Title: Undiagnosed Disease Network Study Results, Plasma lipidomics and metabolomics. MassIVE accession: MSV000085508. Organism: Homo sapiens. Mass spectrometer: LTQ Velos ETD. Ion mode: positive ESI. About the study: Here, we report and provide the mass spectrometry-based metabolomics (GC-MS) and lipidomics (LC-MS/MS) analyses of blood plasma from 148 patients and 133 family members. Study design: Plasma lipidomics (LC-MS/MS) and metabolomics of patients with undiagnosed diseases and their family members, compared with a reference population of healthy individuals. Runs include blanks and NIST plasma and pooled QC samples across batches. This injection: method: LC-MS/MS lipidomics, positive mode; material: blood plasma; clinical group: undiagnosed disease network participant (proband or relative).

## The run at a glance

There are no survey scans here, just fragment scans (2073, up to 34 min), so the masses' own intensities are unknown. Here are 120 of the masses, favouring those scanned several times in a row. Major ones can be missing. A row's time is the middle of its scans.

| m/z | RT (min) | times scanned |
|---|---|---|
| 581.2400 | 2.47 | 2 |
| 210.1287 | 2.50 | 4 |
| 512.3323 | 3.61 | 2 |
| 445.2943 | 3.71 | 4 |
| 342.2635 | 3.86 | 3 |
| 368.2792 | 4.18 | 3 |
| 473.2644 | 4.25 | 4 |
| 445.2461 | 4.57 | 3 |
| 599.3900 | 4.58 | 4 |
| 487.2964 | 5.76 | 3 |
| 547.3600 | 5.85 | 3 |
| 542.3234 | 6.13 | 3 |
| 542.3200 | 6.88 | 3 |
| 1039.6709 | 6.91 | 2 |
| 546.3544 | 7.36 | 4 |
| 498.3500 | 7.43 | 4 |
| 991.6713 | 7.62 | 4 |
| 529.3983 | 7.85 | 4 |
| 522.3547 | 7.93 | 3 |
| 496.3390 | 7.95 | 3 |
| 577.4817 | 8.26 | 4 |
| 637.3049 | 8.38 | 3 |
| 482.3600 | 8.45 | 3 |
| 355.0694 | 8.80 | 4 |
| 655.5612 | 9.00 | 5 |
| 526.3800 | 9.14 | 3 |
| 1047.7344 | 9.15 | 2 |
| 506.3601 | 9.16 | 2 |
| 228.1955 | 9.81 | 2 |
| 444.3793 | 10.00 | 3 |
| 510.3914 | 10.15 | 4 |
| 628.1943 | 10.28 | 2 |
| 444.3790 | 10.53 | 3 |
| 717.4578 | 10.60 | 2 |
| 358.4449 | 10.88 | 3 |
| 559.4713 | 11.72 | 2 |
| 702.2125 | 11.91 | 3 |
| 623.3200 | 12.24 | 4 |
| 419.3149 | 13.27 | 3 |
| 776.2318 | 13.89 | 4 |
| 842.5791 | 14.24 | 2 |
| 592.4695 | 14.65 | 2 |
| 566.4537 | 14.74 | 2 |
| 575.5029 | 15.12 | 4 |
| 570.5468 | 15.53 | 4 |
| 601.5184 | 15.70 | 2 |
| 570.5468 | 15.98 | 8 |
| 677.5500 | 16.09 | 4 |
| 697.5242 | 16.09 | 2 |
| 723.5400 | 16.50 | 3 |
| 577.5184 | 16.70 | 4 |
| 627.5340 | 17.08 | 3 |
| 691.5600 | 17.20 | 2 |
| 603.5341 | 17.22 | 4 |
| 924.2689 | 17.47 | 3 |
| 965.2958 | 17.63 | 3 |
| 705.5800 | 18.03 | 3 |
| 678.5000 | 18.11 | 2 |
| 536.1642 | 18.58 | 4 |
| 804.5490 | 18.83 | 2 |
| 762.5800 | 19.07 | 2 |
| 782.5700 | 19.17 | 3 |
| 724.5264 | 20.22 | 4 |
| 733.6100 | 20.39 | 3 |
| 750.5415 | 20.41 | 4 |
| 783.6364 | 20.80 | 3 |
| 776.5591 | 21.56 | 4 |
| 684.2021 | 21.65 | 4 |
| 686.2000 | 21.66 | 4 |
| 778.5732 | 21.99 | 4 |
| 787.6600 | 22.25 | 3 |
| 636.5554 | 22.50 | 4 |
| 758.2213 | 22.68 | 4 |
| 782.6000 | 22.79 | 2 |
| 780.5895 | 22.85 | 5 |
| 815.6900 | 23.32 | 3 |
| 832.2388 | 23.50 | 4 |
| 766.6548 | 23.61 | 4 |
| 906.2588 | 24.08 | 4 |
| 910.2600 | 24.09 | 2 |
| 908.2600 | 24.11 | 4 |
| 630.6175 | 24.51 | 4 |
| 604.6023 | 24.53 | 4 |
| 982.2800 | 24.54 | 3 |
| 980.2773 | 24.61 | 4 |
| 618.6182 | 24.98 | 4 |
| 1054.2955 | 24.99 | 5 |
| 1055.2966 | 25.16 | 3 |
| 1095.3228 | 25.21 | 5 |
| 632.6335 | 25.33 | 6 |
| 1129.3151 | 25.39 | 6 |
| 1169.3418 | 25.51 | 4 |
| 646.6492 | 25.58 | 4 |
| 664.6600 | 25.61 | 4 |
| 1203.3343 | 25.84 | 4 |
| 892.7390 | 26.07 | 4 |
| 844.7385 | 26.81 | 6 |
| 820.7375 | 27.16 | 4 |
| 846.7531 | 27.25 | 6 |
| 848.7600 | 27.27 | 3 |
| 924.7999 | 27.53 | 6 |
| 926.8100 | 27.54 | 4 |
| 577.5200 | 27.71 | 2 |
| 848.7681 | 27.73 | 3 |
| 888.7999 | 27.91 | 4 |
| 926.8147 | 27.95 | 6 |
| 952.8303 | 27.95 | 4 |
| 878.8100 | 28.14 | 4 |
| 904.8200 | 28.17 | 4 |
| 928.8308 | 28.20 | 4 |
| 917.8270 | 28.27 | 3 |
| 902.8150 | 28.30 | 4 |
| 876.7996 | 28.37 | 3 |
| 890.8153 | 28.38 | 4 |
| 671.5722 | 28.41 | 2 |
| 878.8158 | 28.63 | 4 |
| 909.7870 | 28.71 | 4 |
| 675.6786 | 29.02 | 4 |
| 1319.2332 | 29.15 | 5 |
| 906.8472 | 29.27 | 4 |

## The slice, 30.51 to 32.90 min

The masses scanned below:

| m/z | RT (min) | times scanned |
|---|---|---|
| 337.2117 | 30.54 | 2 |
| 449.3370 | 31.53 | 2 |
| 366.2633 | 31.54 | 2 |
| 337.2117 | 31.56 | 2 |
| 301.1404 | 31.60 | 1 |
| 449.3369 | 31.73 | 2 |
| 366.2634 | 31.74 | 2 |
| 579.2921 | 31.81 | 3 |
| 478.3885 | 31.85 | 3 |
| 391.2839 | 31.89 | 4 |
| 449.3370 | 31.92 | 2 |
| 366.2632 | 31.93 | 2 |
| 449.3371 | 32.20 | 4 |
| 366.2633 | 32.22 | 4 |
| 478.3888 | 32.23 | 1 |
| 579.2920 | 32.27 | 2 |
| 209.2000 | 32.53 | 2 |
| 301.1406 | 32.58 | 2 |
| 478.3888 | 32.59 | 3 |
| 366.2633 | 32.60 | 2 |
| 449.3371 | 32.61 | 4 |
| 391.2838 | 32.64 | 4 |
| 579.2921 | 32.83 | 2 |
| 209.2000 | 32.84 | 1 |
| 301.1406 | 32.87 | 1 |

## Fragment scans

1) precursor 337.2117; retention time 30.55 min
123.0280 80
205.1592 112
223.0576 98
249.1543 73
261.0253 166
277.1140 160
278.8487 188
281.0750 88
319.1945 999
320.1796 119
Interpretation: Tentative composition C18H29N2O4+. Much of the strong signal is not assigned to this ion.

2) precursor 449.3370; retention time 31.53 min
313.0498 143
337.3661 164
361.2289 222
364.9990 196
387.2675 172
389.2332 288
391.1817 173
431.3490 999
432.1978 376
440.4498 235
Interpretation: Tentative composition C26H45N2O4+. This scan alone may not settle the call. Much of the strong signal is not assigned to this ion.

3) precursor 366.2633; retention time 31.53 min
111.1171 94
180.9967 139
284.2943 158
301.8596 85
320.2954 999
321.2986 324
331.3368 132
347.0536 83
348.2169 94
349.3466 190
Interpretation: Tentative composition C21H36NO4+. This scan alone may not settle the call.

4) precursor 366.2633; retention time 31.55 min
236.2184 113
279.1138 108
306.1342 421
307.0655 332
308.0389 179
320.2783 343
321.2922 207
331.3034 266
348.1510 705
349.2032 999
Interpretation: Tentative composition C21H36NO4+. This scan alone may not settle the call. Much of the strong signal is not assigned to this ion.

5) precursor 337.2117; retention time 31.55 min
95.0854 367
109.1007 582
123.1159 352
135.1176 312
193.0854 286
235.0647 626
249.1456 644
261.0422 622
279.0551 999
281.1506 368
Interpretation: Tentative composition C18H29N2O4+. This scan alone may not settle the call.

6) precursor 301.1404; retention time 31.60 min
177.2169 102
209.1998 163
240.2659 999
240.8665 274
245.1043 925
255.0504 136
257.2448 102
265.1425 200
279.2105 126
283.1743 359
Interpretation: Tentative composition C16H22NaO4+. This scan alone may not settle the call. Much of the strong signal is not assigned to this ion.

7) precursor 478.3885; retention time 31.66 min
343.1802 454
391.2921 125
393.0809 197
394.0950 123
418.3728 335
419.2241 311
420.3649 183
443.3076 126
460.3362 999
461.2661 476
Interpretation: Tentative composition C29H52NO4+. Much of the strong signal is not assigned to this ion.

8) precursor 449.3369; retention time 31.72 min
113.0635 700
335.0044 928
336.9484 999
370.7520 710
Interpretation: Tentative composition C26H45N2O4+. This scan alone may not settle the call.

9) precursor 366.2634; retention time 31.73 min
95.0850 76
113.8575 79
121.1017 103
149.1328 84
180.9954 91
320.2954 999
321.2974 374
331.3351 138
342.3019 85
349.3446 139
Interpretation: Tentative composition C21H36NO4+. This scan alone may not settle the call.

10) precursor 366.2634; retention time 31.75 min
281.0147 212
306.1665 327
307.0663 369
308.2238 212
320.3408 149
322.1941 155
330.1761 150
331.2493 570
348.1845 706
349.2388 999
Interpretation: Ion formula C21H36NO4+; adduct and structure open. Much of the strong signal is not assigned to this ion.

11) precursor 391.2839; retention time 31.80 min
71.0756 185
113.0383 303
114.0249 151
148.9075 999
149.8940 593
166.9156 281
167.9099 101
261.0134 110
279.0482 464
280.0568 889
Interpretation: Tentative composition C24H39O4+. Much of the strong signal is not assigned to this ion.

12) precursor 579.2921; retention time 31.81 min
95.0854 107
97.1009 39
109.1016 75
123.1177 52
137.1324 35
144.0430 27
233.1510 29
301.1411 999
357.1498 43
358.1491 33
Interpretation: Likely formula C16H22O4 ([2M+Na]+, ion C32H44NaO8+). This ion alone may not settle the call. Estimated probability 0.86.
Assigned peaks: 301.1411 C16H22NaO4+; 123.1177 C9H15+; 109.1016 C8H13+; 95.0854 C7H11+

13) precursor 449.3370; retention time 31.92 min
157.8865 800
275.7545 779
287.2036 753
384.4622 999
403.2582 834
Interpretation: Tentative composition C26H45N2O4+. This scan alone may not settle the call.

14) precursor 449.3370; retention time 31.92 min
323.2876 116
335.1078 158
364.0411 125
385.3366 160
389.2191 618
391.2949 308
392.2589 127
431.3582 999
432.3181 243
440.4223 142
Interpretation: Tentative composition C26H45N2O4+. This scan alone may not settle the call. Much of the strong signal is not assigned to this ion.

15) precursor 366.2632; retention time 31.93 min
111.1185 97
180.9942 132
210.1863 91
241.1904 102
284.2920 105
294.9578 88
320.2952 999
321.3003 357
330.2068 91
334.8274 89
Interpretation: Tentative composition C21H36NO4+. This scan alone may not settle the call.

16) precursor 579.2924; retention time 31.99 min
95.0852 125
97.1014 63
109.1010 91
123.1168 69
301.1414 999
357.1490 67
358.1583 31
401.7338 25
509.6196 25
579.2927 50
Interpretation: Tentative composition C32H44NaO8+. Estimated probability 0.59.
Assigned peaks: 579.2927 C32H44NaO8+ (precursor); 301.1414 C16H22NaO4+; 123.1168 C9H15+; 109.1010 C8H13+; 97.1014 C7H13+; 95.0852 C7H11+

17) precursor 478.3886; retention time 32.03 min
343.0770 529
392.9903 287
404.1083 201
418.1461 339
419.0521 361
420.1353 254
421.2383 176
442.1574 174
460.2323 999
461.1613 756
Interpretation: Tentative composition C29H52NO4+. Much of the strong signal is not assigned to this ion.

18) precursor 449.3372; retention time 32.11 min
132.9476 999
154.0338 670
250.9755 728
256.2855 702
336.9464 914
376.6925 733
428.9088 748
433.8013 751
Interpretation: Tentative composition C26H45N2O4+. This scan alone may not settle the call.

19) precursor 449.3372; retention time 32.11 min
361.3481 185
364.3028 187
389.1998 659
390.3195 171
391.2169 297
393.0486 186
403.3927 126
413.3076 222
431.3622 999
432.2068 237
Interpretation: Tentative composition C26H45N2O4+. This scan alone may not settle the call. Much of the strong signal is not assigned to this ion.

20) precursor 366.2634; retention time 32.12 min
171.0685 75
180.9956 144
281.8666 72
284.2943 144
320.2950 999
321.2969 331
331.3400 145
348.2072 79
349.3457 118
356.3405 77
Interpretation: Tentative composition C21H36NO4+. This scan alone may not settle the call.

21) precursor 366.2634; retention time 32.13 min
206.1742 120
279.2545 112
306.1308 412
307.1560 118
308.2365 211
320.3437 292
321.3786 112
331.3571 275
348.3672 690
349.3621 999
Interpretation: Tentative composition C21H36NO4+. Much of the strong signal is not assigned to this ion.

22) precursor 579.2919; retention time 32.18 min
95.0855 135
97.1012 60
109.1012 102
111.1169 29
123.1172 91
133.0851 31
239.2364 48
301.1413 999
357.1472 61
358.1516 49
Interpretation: Tentative composition C32H44NaO8+. Estimated probability 0.59.
Assigned peaks: 357.1472 C22H22NaO3+; 301.1413 C16H22NaO4+; 239.2364 C16H31O+; 123.1172 C9H15+; 109.1012 C8H13+; 97.1012 C7H13+; 95.0855 C7H11+

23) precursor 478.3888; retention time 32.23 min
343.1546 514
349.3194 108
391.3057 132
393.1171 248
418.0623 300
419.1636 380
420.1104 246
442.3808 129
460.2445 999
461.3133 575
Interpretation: Tentative composition C29H52NO4+. Much of the strong signal is not assigned to this ion.

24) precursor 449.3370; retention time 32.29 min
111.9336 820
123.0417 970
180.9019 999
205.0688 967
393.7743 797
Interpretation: Tentative composition C26H45N2O4+. This scan alone may not settle the call.

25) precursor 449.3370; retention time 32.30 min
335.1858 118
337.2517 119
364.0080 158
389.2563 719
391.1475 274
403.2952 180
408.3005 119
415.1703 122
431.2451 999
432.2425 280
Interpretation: Tentative composition C26H45N2O4+. This scan alone may not settle the call. Much of the strong signal is not assigned to this ion.

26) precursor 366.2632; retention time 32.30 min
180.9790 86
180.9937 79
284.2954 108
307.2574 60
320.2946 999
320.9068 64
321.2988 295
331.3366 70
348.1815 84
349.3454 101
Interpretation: Tentative composition C21H36NO4+. This scan alone may not settle the call.

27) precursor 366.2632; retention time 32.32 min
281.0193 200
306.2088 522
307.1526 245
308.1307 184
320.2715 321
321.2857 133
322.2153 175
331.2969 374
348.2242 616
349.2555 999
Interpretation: Tentative composition C21H36NO4+. Much of the strong signal is not assigned to this ion.

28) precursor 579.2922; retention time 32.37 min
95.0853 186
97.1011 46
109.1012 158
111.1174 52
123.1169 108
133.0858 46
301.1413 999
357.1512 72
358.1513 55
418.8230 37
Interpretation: Tentative composition C32H44NaO8+. Estimated probability 0.59.
Assigned peaks: 357.1512 C15H26NaO8+; 301.1413 C16H22NaO4+; 123.1169 C9H15+; 111.1174 C8H15+; 109.1012 C8H13+; 97.1011 C7H13+; 95.0853 C7H11+

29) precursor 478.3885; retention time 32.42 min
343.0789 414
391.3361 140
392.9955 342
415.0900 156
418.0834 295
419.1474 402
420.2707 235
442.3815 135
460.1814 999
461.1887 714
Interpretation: Tentative composition C29H52NO4+. Much of the strong signal is not assigned to this ion.

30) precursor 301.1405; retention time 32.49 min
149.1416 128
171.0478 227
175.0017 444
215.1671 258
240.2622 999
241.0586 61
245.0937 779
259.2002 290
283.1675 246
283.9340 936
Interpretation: Tentative composition C16H22NaO4+. This scan alone may not settle the call. Much of the strong signal is not assigned to this ion.

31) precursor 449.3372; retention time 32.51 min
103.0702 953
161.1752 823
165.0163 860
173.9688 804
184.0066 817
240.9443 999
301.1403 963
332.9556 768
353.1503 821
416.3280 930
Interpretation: Tentative composition C26H45N2O4+. This scan alone may not settle the call.

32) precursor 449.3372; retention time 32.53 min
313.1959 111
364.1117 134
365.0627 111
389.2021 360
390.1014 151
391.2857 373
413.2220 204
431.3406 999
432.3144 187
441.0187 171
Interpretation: Tentative composition C26H45N2O4+. This scan alone may not settle the call. Much of the strong signal is not assigned to this ion.

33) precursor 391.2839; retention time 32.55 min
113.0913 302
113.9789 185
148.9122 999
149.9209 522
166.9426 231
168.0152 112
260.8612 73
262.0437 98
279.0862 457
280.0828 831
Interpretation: Tentative composition C24H39O4+. This scan alone may not settle the call. Much of the strong signal is not assigned to this ion.

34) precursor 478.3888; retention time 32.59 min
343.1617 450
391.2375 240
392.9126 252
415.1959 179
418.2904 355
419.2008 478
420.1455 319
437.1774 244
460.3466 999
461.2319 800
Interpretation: Tentative composition C29H52NO4+. Much of the strong signal is not assigned to this ion.

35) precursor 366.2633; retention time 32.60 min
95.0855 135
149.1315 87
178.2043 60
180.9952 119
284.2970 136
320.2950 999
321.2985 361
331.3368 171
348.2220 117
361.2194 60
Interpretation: Tentative composition C21H36NO4+. This scan alone may not settle the call.

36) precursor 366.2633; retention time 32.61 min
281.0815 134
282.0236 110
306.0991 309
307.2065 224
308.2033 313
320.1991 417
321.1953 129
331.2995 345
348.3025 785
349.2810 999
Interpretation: Tentative composition C21H36NO4+. Much of the strong signal is not assigned to this ion.

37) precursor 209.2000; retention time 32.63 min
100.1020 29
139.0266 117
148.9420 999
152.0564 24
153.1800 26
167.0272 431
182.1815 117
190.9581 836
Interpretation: Likely siloxane background ion. This scan alone may not settle the call. Estimated probability 0.93.

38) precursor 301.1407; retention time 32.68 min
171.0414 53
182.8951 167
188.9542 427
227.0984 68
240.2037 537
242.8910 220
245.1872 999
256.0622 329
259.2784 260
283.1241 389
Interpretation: Tentative composition C16H22NaO4+. This scan alone may not settle the call. Much of the strong signal is not assigned to this ion.

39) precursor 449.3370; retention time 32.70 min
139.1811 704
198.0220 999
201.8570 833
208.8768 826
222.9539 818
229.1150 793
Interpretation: Tentative composition C26H45N2O4+. This scan alone may not settle the call.

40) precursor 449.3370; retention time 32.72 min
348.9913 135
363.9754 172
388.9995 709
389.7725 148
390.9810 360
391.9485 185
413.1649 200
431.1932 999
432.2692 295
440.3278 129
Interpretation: Tentative composition C26H45N2O4+. This scan alone may not settle the call. Much of the strong signal is not assigned to this ion.

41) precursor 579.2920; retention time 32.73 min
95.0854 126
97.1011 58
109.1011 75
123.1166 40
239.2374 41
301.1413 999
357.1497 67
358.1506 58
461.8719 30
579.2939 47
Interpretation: Tentative composition C32H44NaO8+. Estimated probability 0.59.
Assigned peaks: 579.2939 C32H44NaO8+ (precursor); 301.1413 C16H22NaO4+; 239.2374 C16H31O+; 123.1166 C9H15+; 109.1011 C8H13+; 97.1011 C7H13+; 95.0854 C7H11+

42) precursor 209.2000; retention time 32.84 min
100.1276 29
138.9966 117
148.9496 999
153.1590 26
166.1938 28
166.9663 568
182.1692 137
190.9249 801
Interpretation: Likely siloxane background ion. This scan alone may not settle the call. Estimated probability 0.93.

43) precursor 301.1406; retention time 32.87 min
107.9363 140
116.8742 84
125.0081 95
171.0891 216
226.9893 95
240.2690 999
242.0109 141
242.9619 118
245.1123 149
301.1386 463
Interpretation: Tentative composition C16H22NaO4+. This scan alone may not settle the call. Much of the strong signal is not assigned to this ion.

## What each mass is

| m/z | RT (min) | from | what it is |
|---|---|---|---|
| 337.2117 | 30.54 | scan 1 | tentatively C18H29N2O4+ (the spectrum may be mixed) |
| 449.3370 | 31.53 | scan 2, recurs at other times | tentatively C26H45N2O4+ (the spectrum may be mixed) (perhaps background, or a peak's tail) |
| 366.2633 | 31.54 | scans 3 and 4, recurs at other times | tentatively C21H36NO4+ (perhaps background, or a peak's tail) |
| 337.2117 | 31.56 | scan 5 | tentatively C18H29N2O4+ |
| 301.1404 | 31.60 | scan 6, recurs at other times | tentatively C16H22NaO4+ (the spectrum may be mixed) (perhaps background, or a peak's tail) |
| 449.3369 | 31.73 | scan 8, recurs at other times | tentatively C26H45N2O4+ (perhaps background, or a peak's tail) |
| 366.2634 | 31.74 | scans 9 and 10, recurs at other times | tentatively C21H36NO4+ (perhaps background, or a peak's tail) |
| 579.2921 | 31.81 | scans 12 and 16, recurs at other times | probably C16H22O4 [2M+Na]+ (perhaps background, or a peak's tail) |
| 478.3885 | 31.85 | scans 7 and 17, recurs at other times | tentatively C29H52NO4+ (the spectrum may be mixed) (perhaps background, or a peak's tail) |
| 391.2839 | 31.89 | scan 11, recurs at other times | tentatively C24H39O4+ (the spectrum may be mixed) (perhaps background, or a peak's tail) |
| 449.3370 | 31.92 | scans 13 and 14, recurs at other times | tentatively C26H45N2O4+ (perhaps background, or a peak's tail) |
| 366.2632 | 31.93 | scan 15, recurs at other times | tentatively C21H36NO4+ (perhaps background, or a peak's tail) |
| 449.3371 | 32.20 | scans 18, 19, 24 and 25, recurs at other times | tentatively C26H45N2O4+ (perhaps background, or a peak's tail) |
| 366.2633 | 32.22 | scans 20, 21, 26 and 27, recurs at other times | tentatively C21H36NO4+ (perhaps background, or a peak's tail) |
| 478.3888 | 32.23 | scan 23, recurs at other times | tentatively C29H52NO4+ (the spectrum may be mixed) (perhaps background, or a peak's tail) |
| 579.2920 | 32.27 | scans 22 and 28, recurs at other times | tentatively C32H44NaO8+ (perhaps background, or a peak's tail) |
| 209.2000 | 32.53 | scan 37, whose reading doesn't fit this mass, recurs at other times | unassigned (perhaps background, or a peak's tail) |
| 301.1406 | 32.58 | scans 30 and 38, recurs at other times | tentatively C16H22NaO4+ (the spectrum may be mixed) (perhaps background, or a peak's tail) |
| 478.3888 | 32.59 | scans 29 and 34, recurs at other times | tentatively C29H52NO4+ (the spectrum may be mixed) (perhaps background, or a peak's tail) |
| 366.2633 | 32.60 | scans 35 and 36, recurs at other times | tentatively C21H36NO4+ (perhaps background, or a peak's tail) |
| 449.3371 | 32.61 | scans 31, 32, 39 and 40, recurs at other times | tentatively C26H45N2O4+ (perhaps background, or a peak's tail) |
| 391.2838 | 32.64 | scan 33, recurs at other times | tentatively C24H39O4+ (the spectrum may be mixed) (perhaps background, or a peak's tail) |
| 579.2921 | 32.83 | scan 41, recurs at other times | tentatively C32H44NaO8+ (perhaps background, or a peak's tail) |
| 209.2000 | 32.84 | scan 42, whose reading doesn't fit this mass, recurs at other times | unassigned (perhaps background, or a peak's tail) |
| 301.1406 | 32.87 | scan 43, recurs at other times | tentatively C16H22NaO4+ (the spectrum may be mixed) (perhaps background, or a peak's tail) |